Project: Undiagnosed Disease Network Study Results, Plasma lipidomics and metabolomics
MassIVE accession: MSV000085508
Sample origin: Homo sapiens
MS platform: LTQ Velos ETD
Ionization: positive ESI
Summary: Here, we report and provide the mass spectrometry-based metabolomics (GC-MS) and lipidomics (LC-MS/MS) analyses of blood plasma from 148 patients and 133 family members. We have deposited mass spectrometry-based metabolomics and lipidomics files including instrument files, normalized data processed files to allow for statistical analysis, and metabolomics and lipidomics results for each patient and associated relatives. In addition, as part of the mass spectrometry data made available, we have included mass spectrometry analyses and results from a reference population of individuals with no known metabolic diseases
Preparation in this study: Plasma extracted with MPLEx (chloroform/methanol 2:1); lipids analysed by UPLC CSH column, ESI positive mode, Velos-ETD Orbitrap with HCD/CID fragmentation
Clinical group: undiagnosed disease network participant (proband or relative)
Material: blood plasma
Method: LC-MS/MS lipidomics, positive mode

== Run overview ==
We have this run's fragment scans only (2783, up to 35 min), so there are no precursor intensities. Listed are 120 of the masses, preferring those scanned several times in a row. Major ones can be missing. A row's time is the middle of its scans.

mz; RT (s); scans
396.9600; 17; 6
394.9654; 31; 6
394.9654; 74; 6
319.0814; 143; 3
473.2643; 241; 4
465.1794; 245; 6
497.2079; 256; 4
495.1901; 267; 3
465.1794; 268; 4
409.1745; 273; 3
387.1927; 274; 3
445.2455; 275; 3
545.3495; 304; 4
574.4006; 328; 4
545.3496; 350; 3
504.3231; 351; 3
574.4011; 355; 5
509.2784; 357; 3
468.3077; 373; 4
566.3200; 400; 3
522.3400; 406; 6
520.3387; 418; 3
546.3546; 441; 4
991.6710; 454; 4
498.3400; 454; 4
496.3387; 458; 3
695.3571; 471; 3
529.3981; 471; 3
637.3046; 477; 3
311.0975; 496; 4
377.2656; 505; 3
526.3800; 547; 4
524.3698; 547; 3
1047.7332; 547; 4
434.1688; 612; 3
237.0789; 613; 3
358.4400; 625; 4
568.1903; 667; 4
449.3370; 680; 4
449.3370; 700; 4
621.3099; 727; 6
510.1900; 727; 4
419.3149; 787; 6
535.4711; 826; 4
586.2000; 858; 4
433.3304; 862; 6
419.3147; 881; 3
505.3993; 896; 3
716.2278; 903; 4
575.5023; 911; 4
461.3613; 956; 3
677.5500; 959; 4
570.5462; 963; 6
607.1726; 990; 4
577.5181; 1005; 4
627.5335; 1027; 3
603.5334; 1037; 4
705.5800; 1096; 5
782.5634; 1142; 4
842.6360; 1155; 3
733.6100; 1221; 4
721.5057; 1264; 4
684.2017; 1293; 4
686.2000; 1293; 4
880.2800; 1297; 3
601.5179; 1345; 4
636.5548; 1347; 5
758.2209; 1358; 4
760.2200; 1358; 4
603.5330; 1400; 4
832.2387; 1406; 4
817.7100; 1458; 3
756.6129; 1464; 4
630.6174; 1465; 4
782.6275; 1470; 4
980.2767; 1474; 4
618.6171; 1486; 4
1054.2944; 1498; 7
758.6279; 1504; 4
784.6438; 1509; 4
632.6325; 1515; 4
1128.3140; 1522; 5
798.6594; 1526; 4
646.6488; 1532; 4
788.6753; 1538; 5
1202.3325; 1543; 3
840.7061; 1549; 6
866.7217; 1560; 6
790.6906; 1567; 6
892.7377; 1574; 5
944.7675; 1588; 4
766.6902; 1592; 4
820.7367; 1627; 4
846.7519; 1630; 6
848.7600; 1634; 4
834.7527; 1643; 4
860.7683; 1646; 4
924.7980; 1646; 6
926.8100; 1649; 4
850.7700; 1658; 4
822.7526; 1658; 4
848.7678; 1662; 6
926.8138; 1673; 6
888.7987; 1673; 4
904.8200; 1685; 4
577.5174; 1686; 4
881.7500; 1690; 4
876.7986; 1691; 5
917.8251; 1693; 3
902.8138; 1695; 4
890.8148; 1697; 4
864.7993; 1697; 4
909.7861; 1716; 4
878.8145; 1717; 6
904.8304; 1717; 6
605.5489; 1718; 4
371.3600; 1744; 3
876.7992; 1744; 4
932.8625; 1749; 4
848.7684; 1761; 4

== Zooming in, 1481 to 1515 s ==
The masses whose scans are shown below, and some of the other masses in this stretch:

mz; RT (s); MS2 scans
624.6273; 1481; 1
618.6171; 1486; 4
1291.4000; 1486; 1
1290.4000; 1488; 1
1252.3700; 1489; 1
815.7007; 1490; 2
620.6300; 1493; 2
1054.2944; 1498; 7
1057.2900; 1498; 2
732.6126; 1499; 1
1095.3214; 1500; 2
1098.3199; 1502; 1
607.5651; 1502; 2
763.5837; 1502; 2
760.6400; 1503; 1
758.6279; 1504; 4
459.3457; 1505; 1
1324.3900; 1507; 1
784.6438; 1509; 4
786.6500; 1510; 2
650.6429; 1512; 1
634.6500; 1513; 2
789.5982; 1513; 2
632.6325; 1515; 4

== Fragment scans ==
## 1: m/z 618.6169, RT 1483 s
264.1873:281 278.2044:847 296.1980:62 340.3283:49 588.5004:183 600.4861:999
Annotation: The ion is C41H80NO2+. A better scan would help confirm this. Much of the strong signal is not assigned to this ion.

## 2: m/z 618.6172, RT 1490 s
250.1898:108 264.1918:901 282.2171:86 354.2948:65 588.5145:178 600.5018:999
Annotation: The ion is C41H80NO2+. A better scan would help confirm this. Much of the strong signal is not assigned to this ion.

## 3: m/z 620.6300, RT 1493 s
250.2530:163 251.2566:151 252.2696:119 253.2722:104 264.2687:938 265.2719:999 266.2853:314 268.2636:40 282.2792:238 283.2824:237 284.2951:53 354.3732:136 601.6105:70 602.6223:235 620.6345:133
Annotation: Tentative composition C41H82NO2+. A better scan would help confirm this.

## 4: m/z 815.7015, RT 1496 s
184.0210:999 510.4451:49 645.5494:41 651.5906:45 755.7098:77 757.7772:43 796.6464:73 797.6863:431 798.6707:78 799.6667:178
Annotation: Tentative composition C47H96N2O6P+. A better scan would help confirm this.

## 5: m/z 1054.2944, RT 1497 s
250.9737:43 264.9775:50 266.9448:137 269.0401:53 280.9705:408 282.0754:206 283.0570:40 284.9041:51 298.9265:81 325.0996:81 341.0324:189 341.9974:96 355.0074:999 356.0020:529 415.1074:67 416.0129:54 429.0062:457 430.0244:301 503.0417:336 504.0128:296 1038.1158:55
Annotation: Likely siloxane background ion. A better scan would help confirm this.

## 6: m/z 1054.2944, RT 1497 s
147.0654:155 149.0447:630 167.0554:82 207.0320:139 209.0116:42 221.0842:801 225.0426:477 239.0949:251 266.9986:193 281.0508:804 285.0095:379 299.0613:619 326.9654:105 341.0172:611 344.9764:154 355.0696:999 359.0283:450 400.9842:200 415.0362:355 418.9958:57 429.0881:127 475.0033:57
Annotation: Fragments with one fitting formula: 149.0447 C5H9O5+, 147.0654 C6H11O4+.

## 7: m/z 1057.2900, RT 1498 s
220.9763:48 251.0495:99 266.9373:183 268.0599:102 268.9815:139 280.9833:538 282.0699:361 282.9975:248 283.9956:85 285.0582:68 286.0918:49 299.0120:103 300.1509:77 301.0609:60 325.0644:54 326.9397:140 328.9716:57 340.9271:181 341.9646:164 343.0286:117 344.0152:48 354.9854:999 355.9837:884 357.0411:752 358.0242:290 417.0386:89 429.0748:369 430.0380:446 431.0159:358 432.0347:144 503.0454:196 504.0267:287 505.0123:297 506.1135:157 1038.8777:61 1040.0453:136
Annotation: Likely siloxane background ion. A better scan would help confirm this.

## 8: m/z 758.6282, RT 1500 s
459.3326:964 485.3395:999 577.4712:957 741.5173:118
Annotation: The ion is C47H84NO6+. Likely class: Glycerolipids. A better scan would help confirm this.
Peaks: 577.4712 C35H63NO5+• | 459.3326 C28H45NO4+•

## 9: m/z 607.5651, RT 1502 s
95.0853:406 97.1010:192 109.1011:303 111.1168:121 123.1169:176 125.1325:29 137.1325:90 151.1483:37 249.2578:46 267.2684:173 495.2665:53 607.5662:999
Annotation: The ion is C39H75O4+. Likely class: Glycerolipids.
Peaks: 607.5662 precursor | 267.2684 C18H35O+ | 249.2578 C18H33+ | 151.1483 C11H19+ | 137.1325 C10H17+ | 125.1325 C9H17+ | 123.1169 C9H15+ | 111.1168 C8H15+ | 109.1011 C8H13+ | 97.1010 C7H13+ | 95.0853 C7H11+

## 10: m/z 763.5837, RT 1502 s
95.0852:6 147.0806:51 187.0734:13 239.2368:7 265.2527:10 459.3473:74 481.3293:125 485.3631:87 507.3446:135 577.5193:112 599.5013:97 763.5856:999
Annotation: Ion C47H80NaO6+, likely [M+Na]+ of C47H80O6; structure open. Likely class: Glycerolipids. Another ion of the same compound would help confirm this.
Peaks: 763.5856 precursor | 577.5193 C37H69O4+ (loss of C10H11NaO2) | 507.3446 C31H48NaO4+ | 485.3631 C31H49O4+ | 459.3473 C29H47O4+ | 265.2527 C18H33O+ | 239.2368 C16H31O+ | 187.0734 C10H12NaO2+ | 147.0806 C10H11O+ | 95.0852 C7H11+

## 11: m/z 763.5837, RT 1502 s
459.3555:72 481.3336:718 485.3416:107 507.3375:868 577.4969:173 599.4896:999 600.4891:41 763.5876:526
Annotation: The ion is C47H80NaO6+. Another ion of the same compound would help confirm this. Much of the strong signal is not assigned to this ion.

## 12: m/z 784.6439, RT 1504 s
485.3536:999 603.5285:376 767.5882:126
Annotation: The ion is C49H86NO6+. A better scan would help confirm this.

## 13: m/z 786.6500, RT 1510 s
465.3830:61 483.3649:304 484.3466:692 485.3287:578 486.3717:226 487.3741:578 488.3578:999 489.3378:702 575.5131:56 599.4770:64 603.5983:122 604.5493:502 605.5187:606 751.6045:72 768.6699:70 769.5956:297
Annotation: Tentative composition C49H86NO6+. What was isolated is the M+2 isotope of that ion.

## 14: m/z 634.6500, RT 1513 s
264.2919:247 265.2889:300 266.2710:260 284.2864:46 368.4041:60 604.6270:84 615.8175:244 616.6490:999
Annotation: Tentative composition C42H84NO2+. A better scan would help confirm this. Much of the strong signal is not assigned to this ion.

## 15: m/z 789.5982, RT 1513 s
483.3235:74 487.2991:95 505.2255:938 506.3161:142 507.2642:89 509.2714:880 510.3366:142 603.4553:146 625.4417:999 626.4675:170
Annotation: The ion is C49H82NaO6+. Another ion of the same compound would help confirm this.

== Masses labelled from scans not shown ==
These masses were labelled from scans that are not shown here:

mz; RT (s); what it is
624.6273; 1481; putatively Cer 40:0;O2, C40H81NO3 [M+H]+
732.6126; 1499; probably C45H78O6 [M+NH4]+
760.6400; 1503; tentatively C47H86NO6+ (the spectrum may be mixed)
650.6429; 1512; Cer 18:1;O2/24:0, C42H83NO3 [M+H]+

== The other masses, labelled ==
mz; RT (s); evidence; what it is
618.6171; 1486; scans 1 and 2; probably C41H80NO2+ (the spectrum may be mixed)
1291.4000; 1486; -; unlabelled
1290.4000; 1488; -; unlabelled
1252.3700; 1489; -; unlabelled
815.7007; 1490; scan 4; tentatively C47H96N2O6P+
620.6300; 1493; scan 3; tentatively C41H82NO2+
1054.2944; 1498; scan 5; probably a siloxane background ion
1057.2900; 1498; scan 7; probably a siloxane background ion
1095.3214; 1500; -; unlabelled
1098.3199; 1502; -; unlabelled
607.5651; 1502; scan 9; C39H75O4+
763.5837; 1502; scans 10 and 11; probably C47H80O6 [M+Na]+
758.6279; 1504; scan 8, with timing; probably [M+NH4]+ of the molecule that gives 763.5837 (C47H80O6)
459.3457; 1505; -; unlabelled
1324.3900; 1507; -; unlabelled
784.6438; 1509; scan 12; probably C49H86NO6+
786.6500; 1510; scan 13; perhaps an isotope peak of C49H86NO6+
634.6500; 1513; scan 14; tentatively C42H84NO2+ (the spectrum may be mixed)
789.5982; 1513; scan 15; probably C49H82NaO6+
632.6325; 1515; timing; probably [M+H-H2O]+ of the molecule that gives 650.6429 (Cer 18:1;O2/24:0)

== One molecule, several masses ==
- At 1502 s, 2 masses probably come from one molecule, C47H80O6: 763.5837 [M+Na]+ and 758.6279 [M+NH4]+.
- At 1512 s, 2 masses probably come from one molecule, Cer 18:1;O2/24:0 (C42H83NO3): 650.6429 [M+H]+ and 632.6325 [M+H-H2O]+.